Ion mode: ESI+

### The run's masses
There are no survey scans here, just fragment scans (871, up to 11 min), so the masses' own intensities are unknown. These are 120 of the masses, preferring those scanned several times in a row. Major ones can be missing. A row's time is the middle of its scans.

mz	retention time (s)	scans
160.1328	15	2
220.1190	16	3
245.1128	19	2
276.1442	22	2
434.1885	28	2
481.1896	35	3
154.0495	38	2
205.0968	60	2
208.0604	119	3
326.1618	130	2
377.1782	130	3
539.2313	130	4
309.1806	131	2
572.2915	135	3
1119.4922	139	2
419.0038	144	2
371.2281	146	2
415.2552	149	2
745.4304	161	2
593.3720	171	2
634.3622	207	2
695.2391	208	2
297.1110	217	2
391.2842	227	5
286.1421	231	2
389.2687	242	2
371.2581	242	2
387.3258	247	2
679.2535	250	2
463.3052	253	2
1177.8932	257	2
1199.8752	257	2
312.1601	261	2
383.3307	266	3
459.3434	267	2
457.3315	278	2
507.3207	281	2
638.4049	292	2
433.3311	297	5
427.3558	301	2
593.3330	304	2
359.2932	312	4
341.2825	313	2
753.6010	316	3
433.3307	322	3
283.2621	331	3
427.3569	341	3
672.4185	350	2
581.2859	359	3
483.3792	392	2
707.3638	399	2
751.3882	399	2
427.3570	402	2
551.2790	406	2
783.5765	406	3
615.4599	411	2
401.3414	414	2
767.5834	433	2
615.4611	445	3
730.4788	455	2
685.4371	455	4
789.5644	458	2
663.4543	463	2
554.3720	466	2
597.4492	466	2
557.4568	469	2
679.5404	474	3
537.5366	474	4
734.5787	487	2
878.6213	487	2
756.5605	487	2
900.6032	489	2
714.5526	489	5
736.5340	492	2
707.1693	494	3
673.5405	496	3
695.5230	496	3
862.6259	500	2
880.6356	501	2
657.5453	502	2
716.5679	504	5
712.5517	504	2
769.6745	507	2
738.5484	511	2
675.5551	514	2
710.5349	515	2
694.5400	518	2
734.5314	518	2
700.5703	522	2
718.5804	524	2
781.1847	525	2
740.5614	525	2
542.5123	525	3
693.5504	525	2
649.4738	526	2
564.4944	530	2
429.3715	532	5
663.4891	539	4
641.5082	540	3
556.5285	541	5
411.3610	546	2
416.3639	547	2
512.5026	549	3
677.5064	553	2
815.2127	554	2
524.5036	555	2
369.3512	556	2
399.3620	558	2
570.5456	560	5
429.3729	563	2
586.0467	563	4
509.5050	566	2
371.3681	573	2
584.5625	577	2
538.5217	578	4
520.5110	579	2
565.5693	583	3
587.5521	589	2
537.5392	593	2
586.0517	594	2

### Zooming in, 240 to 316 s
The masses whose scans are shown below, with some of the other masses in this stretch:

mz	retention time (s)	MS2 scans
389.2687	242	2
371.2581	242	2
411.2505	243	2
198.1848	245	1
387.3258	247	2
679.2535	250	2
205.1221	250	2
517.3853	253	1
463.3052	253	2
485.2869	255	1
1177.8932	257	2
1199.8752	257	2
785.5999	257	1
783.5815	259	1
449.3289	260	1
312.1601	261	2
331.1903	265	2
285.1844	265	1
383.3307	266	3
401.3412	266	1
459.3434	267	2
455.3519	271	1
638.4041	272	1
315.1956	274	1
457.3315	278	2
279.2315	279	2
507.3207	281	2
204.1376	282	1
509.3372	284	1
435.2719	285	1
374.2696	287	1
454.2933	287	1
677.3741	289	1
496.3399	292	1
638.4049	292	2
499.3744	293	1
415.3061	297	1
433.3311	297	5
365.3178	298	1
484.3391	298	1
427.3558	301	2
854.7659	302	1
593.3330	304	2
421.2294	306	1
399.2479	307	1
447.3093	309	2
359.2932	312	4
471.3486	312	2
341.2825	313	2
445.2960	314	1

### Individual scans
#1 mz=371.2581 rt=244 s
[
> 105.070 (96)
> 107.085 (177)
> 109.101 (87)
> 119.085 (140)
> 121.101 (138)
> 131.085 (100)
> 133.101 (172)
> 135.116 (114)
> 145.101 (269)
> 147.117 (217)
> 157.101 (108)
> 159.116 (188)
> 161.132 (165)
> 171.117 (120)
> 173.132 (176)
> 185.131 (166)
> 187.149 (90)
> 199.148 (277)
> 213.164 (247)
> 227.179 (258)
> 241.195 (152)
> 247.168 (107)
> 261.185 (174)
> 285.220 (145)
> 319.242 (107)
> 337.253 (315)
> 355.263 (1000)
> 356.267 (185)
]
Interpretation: Ion formula C24H35O3+; adduct and structure open.
Peak formulas, by exact mass: 105.070: C8H9+; 107.085: C8H11+; 109.101: C8H13+; 119.085: C9H11+; 121.101: C9H13+; 131.085: C10H11+; 133.101: C10H13+; 135.116: C10H15+; 145.101: C11H13+; 147.117: C11H15+; 157.101: C12H13+; 159.116: C12H15+; 161.132: C12H17+; 171.117: C13H15+; 173.132: C13H17+; 185.131: C14H17+; 187.149: C14H19+; 199.148: C15H19+; 213.164: C16H21+; 227.179: C17H23+; 241.195: C18H25+; 247.168: C16H23O2+; 261.185: C17H25O2+; 285.220: C20H29O+ (C4H6O2 lost)

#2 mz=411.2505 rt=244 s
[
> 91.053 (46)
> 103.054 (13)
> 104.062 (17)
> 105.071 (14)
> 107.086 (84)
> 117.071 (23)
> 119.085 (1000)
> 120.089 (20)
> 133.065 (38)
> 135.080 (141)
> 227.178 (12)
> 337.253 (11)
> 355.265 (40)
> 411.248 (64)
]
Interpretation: Ion formula probably C24H36NaO4+. This scan alone may not settle the call.
Peak formulas, by exact mass: 107.086: C8H11+; 119.085: C9H11+; 135.080: C9H11O+; 411.248: precursor

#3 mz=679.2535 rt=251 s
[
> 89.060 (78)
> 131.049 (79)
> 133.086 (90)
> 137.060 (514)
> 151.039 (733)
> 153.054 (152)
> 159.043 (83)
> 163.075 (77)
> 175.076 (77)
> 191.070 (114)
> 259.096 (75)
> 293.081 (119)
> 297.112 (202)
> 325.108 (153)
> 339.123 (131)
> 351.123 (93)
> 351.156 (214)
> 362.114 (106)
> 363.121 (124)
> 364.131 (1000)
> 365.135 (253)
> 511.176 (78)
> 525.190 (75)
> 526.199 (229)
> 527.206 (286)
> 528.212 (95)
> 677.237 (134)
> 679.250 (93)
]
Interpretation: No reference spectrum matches. Ranked ion formulas (unconfirmed): C40H39O10+ 0.11. Small ions: 89.060 C4H9O2+.

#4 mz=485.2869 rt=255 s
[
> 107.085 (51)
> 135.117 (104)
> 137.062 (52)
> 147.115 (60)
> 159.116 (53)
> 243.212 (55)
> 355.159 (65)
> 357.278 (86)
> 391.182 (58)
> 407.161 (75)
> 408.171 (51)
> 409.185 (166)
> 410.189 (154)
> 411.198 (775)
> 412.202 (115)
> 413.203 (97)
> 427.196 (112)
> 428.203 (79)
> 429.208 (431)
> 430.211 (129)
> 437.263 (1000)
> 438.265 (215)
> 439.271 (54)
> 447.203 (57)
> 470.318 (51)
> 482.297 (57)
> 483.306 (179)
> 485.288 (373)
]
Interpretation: Ion formula C27H42NaO6+; adduct and structure open. Another ion of the same compound would help confirm this. Much of the strong signal is not assigned to this ion.

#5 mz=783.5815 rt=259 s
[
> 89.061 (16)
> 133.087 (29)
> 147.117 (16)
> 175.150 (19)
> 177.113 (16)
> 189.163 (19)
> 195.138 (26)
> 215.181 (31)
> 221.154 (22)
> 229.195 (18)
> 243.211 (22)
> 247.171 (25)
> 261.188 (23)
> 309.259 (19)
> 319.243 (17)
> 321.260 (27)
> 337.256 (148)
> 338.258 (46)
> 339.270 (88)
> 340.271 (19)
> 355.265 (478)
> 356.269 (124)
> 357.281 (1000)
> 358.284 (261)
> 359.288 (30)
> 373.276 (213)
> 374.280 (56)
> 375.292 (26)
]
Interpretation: [M+H]+ of C48H78O8; a weak lead is CC(CCC(=O)O)C1CCC2C3C(O)CC4CC(OC(=O)CCC(C)C5CCC6C7C(O)CC8CC(O)CCC8(C)C7CC(O)C56C)CCC4(C)C3CCC12C or something close to it.
Peak formulas, by exact mass: 337.256: C17H37O6+; 339.270: C24H35O+; 355.265: C24H35O2+; 357.281: C24H37O2+; 373.276: C24H37O3+
Chance of each structure for C48H78O8 [M+H]+: 0.37 CC(CCC(=O)O)C1CCC2C3C(O)CC4CC(OC(=O)CCC(C)C5CCC6C7C(O)CC8CC(O)CCC8(C)C7CC(O)C56C)CCC4(C)C3CCC12C; 0.10 CC(CCC(=O)OC1CCC2(C)C(C1)CC(O)C1C2CC(O)C2(C)C(C(C)CCC(=O)O)CCC12)C1CCC2C3CCC4CC(O)CCC4(C)C3CC(O)C12C; 0.07 CC(CCC(=O)OC1CCC2(C)C(C1)CC(O)C1C2CC(O)C2(C)C(C(C)CCC(=O)O)CCC12)C1CCC2C3C(O)CC4CC(O)CCC4(C)C3CCC12C; 0.46 none of these

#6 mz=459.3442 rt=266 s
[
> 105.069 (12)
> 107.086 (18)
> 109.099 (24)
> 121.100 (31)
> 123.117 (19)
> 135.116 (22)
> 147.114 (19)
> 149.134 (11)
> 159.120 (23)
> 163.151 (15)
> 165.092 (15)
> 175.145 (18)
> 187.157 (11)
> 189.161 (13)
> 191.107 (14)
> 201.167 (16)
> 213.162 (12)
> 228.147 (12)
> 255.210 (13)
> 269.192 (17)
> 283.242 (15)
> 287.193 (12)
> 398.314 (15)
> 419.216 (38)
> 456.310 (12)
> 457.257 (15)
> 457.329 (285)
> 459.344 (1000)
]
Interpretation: Ion formula probably C29H47O4+. The call may need more than this one scan.

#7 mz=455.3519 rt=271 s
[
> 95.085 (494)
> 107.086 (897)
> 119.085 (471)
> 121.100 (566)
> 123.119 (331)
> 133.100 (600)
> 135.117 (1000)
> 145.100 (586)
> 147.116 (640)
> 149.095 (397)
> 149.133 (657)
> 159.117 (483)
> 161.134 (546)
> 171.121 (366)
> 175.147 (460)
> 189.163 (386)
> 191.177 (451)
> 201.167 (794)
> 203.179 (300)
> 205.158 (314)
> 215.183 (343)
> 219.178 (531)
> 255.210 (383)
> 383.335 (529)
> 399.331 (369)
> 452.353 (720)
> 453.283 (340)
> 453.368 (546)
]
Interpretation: Ion formula C30H47O3+; adduct and structure open.
Peak formulas, by exact mass: 95.085: C7H11+; 107.086: C8H11+; 119.085: C9H11+; 121.100: C9H13+; 133.100: C10H13+; 135.117: C10H15+; 145.100: C11H13+; 147.116: C11H15+; 149.095: C10H13O+; 149.133: C11H17+; 159.117: C12H15+; 175.147: C13H19+; 189.163: C14H21+; 191.177: C14H23+; 203.179: C15H23+; 205.158: C14H21O+; 255.210: C19H27+

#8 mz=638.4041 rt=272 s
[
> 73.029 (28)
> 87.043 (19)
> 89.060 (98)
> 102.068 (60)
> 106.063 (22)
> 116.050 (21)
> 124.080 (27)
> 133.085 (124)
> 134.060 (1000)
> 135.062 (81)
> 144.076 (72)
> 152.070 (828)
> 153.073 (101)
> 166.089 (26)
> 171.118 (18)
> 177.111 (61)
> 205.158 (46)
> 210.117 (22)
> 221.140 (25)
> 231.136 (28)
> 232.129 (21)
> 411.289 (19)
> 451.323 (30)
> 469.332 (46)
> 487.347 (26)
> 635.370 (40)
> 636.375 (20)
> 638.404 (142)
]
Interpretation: [M+H]+ of C38H55NO7; a weak lead is CNc1ccccc1C(=O)OC1CC2(C)C(O)CC3(C)C(C(=O)CC4C5(C)CCC(O)C(C)(CO)C5CCC43C)C2CC1(C)C=O or something close to it. Likely class: Prenol lipids. This scan alone may not settle the call.
Peak formulas, by exact mass: 134.060: C8H8NO+; 152.070: C8H10NO2+; 205.158: C14H21O+; 469.332: C30H45O4+; 638.404: precursor
Chance of each structure for C38H55NO7 [M+H]+: 0.36 CNc1ccccc1C(=O)OC1CC2(C)C(O)CC3(C)C(C(=O)CC4C5(C)CCC(O)C(C)(CO)C5CCC43C)C2CC1(C)C=O; 0.15 CNc1ccccc1C(=O)OC1CC2(C)C(O)CC3(C)C4(C)CCC5C(C)(CO)C(O)CCC5(C)C4CC4OC43C2CC1(C)C=O; 0.49 none of these

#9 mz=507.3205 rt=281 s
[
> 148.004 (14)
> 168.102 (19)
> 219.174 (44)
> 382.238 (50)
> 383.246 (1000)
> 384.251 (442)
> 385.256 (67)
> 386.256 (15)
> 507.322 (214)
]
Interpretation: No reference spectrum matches. Ranked ion formulas (unconfirmed): C31H43N2O4+ 0.13.

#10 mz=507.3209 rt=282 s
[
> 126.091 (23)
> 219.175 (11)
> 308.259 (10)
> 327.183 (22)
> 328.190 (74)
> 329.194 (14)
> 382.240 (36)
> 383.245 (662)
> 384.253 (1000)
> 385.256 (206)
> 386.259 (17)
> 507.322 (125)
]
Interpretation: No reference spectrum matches. Ranked ion formulas (unconfirmed): C31H43N2O4+ 0.16.

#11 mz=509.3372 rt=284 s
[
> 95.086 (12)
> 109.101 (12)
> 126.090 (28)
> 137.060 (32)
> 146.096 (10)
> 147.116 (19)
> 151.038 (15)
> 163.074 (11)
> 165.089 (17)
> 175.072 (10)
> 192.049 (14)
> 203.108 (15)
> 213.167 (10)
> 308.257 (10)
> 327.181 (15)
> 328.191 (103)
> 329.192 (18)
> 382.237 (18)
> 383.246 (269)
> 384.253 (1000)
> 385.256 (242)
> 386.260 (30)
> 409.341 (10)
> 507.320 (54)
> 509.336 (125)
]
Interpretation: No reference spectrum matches. Ranked ion formulas (unconfirmed): C31H45N2O4+ 0.22.

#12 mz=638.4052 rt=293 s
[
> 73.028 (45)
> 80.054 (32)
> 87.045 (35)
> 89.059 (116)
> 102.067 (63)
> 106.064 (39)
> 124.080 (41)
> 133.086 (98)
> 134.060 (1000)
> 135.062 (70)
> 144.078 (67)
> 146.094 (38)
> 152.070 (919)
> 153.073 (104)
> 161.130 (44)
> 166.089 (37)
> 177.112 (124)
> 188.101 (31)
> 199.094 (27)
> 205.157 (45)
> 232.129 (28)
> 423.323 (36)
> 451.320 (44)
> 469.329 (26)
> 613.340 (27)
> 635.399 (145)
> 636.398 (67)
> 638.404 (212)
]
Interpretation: [M+H]+ of C38H55NO7; a weak lead is CNc1ccccc1C(=O)OC1CC2(C)C(O)CC3(C)C(C(=O)CC4C5(C)CCC(O)C(C)(CO)C5CCC43C)C2CC1(C)C=O or something close to it. Likely class: Prenol lipids. This scan alone may not settle the call.
Peak formulas, by exact mass: 73.028: C3H5O2+; 134.060: C8H8NO+; 152.070: C8H10NO2+; 205.157: C14H21O+; 451.320: C30H43O3+
Chance of each structure for C38H55NO7 [M+H]+: 0.40 CNc1ccccc1C(=O)OC1CC2(C)C(O)CC3(C)C(C(=O)CC4C5(C)CCC(O)C(C)(CO)C5CCC43C)C2CC1(C)C=O; 0.16 CNc1ccccc1C(=O)OC1CC2(C)C(O)CC3(C)C4(C)CCC5C(C)(CO)C(O)CCC5(C)C4CC4OC43C2CC1(C)C=O; 0.44 none of these

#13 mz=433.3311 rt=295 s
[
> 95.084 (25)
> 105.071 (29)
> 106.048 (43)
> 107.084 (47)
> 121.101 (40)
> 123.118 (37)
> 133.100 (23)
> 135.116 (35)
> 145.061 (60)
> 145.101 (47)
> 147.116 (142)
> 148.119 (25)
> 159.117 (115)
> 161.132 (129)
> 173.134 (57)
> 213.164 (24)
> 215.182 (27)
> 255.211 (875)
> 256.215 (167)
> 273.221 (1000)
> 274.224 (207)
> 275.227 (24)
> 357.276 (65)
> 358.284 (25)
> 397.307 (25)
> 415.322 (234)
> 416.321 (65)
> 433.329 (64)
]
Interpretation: [M+H]+ of C27H44O4; a weak lead is Barbourgenin, CC1C2C(CC3C4CCC5CC(O)CCC5(C)C4CCC32C)OC12CCC(CO)CO2 or something close to it.
Peak formulas, by exact mass: 107.084: C8H11+; 121.101: C9H13+; 145.101: C11H13+; 147.116: C11H15+; 159.117: C12H15+; 161.132: C12H17+; 255.211: C19H27+; 273.221: C19H29O+; 357.276: C24H37O2+ (C3H8O2 lost); 415.322: C27H43O3+ (H2O lost); 433.329: precursor

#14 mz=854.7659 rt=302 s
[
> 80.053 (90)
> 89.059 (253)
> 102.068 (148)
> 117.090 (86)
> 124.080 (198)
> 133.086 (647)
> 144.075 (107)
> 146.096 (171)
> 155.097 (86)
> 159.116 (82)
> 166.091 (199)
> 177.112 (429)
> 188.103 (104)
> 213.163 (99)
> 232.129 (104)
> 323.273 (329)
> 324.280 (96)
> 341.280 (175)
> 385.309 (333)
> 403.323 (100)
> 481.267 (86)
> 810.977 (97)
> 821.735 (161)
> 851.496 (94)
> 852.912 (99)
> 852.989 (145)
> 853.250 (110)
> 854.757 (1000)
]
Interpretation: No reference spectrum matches. No confident formula. Small ions: 144.075 C5H10N3O2+, 89.059 C4H9O2+. Commonly read as 89.059 (polyethylene glycol unit), though other structures fit.

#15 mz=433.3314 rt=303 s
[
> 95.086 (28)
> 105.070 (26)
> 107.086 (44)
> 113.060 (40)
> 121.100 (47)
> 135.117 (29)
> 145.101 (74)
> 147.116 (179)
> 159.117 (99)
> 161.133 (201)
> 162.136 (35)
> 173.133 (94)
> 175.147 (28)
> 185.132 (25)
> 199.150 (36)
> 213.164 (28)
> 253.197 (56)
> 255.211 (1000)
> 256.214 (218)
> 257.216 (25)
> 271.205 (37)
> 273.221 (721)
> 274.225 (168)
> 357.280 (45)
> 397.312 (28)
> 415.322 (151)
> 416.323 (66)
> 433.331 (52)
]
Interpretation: [M+H]+ of C27H44O4; a weak lead is Barbourgenin, CC1C2C(CC3C4CCC5CC(O)CCC5(C)C4CCC32C)OC12CCC(CO)CO2 or something close to it.
Peak formulas, by exact mass: 107.086: C8H11+; 121.100: C9H13+; 145.101: C11H13+; 147.116: C11H15+; 159.117: C12H15+; 161.133: C12H17+; 173.133: C13H17+; 255.211: C19H27+; 273.221: C19H29O+; 357.280: C24H37O2+ (C3H8O2 lost); 415.322: C27H43O3+ (H2O lost); 433.331: precursor

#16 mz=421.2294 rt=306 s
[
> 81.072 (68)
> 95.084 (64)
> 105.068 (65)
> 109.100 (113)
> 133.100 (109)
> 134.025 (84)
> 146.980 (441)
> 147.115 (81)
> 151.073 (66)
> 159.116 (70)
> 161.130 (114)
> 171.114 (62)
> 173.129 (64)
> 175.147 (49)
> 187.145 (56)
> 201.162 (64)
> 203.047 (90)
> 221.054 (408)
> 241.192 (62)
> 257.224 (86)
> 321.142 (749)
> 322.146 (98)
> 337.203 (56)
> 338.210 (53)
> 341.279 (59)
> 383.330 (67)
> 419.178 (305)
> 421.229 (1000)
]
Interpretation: Tentatively Tri(butoxyethyl)phosphate, CCCCOCCOP(=O)(OCCOCCCC)OCCOCCCC (C18H39O7P, [M+Na]+). Likely class: Organic phosphoric acids and derivatives.
Peak formulas, by exact mass: 133.100: C10H13+; 146.980: C2H5NaO4P+; 221.054: C6H15NaO5P+; 321.142: C12H27NaO6P+; 421.229: precursor
Chance of each structure for C18H39O7P [M+Na]+: 0.62 Tri(butoxyethyl)phosphate, CCCCOCCOP(=O)(OCCOCCCC)OCCOCCCC; 0.38 none of these

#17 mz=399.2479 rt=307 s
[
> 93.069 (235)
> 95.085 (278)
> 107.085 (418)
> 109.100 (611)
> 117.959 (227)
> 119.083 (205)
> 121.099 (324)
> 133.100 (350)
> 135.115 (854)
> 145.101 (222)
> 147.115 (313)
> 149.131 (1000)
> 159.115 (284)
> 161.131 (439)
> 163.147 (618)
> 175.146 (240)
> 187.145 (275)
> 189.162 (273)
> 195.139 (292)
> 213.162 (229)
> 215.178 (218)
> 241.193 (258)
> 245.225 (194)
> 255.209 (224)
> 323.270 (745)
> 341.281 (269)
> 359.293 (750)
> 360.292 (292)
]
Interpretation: Elutes with scan 16, and the two masses fit one molecule, C18H39O7P, as [M+Na]+ there and [M+H]+ here. Going by this scan only: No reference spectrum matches. No confident formula. Small ions: 145.101 C11H13+.

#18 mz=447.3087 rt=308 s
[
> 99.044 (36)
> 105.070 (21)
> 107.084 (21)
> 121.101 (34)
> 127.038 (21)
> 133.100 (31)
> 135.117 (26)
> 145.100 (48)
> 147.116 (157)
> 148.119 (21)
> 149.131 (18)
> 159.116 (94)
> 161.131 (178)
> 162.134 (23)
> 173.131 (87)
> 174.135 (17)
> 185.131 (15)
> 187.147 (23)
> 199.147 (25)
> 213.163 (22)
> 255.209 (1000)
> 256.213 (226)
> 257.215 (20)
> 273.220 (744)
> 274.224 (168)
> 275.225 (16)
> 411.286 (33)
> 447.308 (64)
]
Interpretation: Likely formula C27H42O5 ([M+H]+, ion C27H43O5+). Likely class: Steroids and steroid derivatives.
Peak formulas, by exact mass: 145.100: C11H13+; 147.116: C11H15+; 159.116: C12H15+; 161.131: C12H17+; 173.131: C13H17+; 255.209: C19H27+; 273.220: C19H29O+; 447.308: precursor

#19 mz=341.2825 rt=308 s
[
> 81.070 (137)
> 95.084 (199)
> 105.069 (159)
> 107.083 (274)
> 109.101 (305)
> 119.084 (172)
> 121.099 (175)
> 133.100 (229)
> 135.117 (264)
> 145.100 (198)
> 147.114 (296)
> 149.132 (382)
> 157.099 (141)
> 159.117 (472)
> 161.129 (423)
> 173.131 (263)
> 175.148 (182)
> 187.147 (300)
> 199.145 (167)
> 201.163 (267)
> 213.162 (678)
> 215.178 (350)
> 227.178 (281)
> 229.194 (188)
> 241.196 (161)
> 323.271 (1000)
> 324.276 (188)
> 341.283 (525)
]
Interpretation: Ion formula C24H37O+; adduct and structure open. Likely class: Steroids and steroid derivatives.
Peak formulas, by exact mass: 81.070: C6H9+; 95.084: C7H11+; 105.069: C8H9+; 109.101: C8H13+; 119.084: C9H11+; 133.100: C10H13+; 135.117: C10H15+; 145.100: C11H13+; 149.132: C11H17+; 157.099: C12H13+; 159.117: C12H15+; 173.131: C13H17+; 175.148: C13H19+; 187.147: C14H19+; 201.163: C15H21+; 213.162: C16H21+; 215.178: C16H23+; 227.178: C17H23+; 229.194: C17H25+; 241.196: C18H25+; 323.271: C24H35+ (H2O lost); 341.283: precursor

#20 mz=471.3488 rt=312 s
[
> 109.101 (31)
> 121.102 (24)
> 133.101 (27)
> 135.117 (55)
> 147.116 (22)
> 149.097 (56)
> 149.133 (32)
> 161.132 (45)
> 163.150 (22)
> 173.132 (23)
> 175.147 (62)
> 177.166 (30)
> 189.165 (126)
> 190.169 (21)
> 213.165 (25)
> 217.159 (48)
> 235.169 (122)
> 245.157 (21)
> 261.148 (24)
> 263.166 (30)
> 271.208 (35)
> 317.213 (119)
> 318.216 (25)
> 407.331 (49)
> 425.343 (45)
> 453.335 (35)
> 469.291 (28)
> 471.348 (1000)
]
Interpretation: [M+H]+ of C30H46O4; a weak lead is enoxolone, CC1(C(=O)O)CCC2(C)CCC3(C)C(=CC(=O)C4C5(C)CCC(O)C(C)(C)C5CCC43C)C2C1 or something close to it. Likely class: Prenol lipids. This scan alone may not settle the call.
Peak formulas, by exact mass: 109.101: C8H13+; 121.102: C9H13+; 133.101: C10H13+; 135.117: C10H15+; 147.116: C11H15+; 149.097: C10H13O+; 149.133: C11H17+; 161.132: C12H17+; 173.132: C13H17+; 175.147: C13H19+; 189.165: C14H21+; 213.165: C16H21+; 217.159: C15H21O+; 235.169: C15H23O2+; 261.148: C16H21O3+; 263.166: C16H23O3+; 271.208: C19H27O+; 317.213: C20H29O3+; 407.331: C29H43O+ (CH2O2 + H2O lost); 425.343: C29H45O2+ (CH2O2 lost); 453.335: C30H45O3+ (H2O lost); 471.348: precursor
Chance of each structure for C30H46O4 [M+H]+: 0.43 enoxolone, CC1(C(=O)O)CCC2(C)CCC3(C)C(=CC(=O)C4C5(C)CCC(O)C(C)(C)C5CCC43C)C2C1; 0.10 Obtusilin, CC1CCC2(C(=O)O)CCC3(C)C(=CC(=O)C4C5(C)CCC(O)C(C)(C)C5CCC43C)C2C1C; 0.08 CC1(C)CCC2(C(=O)O)CCC3(C)C(=CC(=O)C4C5(C)CCC(O)C(C)(C)C5CCC43C)C2C1; 0.05 CC1(C(=O)O)CCC2(C)CCC3(C)C(C(=O)C=C4C5(C)CCC(O)C(C)(C)C5CCC43C)C2C1; 0.34 none of these

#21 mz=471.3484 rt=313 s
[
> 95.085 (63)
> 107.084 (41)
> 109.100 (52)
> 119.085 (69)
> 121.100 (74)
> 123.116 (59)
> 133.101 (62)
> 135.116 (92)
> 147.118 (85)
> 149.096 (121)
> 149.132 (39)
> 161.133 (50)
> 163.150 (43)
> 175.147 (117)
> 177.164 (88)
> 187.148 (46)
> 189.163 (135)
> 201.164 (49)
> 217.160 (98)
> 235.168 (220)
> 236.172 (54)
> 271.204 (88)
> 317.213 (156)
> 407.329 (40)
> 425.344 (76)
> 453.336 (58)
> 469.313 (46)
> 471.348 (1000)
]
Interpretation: Putatively enoxolone (C30H46O4, [M+H]+): C1(=O)C=C2C3CC(C)(C(=O)O)CCC3(C)CCC2(C)C2(C)CCC3C(C)(C)C(O)CCC3(C)C12 Alternative with the same formula: CC1(C(=O)O)CCC2(C)CCC3(C)C(=C2C1)CC(=O)C1C2(C)CCC(O)C(C)(C)C2CCC13C.
Peak formulas, by exact mass: 95.085: C7H11+; 107.084: C8H11+; 109.100: C8H13+; 119.085: C9H11+; 121.100: C9H13+; 123.116: C9H15+; 133.101: C10H13+; 135.116: C10H15+; 147.118: C11H15+; 149.096: C10H13O+; 149.132: C11H17+; 161.133: C12H17+; 175.147: C13H19+; 177.164: C13H21+; 187.148: C14H19+; 189.163: C14H21+; 217.160: C15H21O+; 235.168: C15H23O2+; 271.204: C19H27O+; 317.213: C20H29O3+; 407.329: C29H43O+ (CH2O2 + H2O lost); 425.344: C29H45O2+ (CH2O2 lost); 453.336: C30H45O3+ (H2O lost); 471.348: precursor

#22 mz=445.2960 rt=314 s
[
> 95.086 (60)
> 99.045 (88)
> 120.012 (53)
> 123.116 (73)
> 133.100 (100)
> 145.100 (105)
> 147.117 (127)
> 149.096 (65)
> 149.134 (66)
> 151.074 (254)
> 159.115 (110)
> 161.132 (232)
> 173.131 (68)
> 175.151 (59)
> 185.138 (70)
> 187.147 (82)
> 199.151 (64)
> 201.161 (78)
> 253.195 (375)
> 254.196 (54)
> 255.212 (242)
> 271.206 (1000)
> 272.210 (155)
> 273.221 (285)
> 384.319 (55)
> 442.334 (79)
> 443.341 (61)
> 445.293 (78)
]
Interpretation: Likely formula C27H40O5 ([M+H]+, ion C27H41O5+). This scan alone may not settle the call.
Peak formulas, by exact mass: 95.086: C7H11+; 99.045: C5H7O2+; 123.116: C9H15+; 133.100: C10H13+; 145.100: C11H13+; 147.117: C11H15+; 149.096: C10H13O+; 151.074: C9H11O2+; 159.115: C12H15+; 161.132: C12H17+; 173.131: C13H17+; 187.147: C14H19+; 201.161: C15H21+; 253.195: C19H25+; 255.212: C19H27+; 271.206: C19H27O+; 273.221: C19H29O+; 445.293: precursor

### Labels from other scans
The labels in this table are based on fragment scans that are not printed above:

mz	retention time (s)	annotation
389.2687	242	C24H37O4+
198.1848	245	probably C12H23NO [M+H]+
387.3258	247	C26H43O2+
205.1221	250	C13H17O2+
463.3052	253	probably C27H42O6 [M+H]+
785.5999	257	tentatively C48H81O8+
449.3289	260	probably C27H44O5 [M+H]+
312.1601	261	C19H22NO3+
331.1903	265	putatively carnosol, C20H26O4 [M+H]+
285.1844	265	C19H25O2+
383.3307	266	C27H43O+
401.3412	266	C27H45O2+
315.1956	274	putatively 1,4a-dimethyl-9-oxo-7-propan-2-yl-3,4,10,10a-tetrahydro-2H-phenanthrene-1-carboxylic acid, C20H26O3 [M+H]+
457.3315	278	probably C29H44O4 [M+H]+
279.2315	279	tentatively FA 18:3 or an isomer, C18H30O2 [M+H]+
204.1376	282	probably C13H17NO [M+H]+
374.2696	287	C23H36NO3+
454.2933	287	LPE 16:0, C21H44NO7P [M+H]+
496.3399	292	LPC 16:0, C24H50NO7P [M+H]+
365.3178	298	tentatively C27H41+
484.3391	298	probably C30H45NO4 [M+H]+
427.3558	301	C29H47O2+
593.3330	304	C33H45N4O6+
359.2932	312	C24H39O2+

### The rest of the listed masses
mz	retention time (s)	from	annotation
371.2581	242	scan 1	C24H35O3+
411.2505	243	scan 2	tentatively C24H36NaO4+
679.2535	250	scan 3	no label
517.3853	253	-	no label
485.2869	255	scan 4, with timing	probably [M+Na]+ of the molecule that gives 463.3052 (C27H42O6)
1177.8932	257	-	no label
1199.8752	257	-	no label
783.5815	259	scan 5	tentatively CC(CCC(=O)O)C1CCC2C3C(O)CC4CC(OC(=O)CCC(C)C5CCC6C7C(O)CC8CC(O)CCC8(C)C7CC(O)C56C)CCC4(C)C3CCC12C or an isomer, C48H78O8 [M+H]+
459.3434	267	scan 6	tentatively C29H47O4+
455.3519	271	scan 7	C30H47O3+
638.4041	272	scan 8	tentatively CNc1ccccc1C(=O)OC1CC2(C)C(O)CC3(C)C(C(=O)CC4C5(C)CCC(O)C(C)(CO)C5CCC43C)C2CC1(C)C=O or an isomer, C38H55NO7 [M+H]+
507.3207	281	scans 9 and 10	no label
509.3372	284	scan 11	no label
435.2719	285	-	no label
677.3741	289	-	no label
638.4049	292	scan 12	tentatively CNc1ccccc1C(=O)OC1CC2(C)C(O)CC3(C)C(C(=O)CC4C5(C)CCC(O)C(C)(CO)C5CCC43C)C2CC1(C)C=O or an isomer, C38H55NO7 [M+H]+
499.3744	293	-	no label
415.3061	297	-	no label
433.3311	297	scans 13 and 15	tentatively Barbourgenin or an isomer, C27H44O4 [M+H]+
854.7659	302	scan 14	no label
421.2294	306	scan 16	tentatively Tri(butoxyethyl)phosphate, C18H39O7P [M+Na]+, usually a lab contaminant
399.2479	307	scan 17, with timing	probably [M+H]+ of the molecule that gives 421.2294 (tentatively Tri(butoxyethyl)phosphate), usually a lab contaminant
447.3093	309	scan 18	probably C27H42O5 [M+H]+
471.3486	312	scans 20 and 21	putatively enoxolone or an isomer, C30H46O4 [M+H]+
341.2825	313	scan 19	C24H37O+
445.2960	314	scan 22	probably C27H40O5 [M+H]+

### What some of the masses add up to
- At 253 s, 2 masses probably come from one molecule, C27H42O6: 463.3052 [M+H]+ and 485.2869 [M+Na]+.
- At 306 s, 2 masses probably come from one molecule, tentatively Tri(butoxyethyl)phosphate (C18H39O7P), usually a lab contaminant: 421.2294 [M+Na]+ and 399.2479 [M+H]+.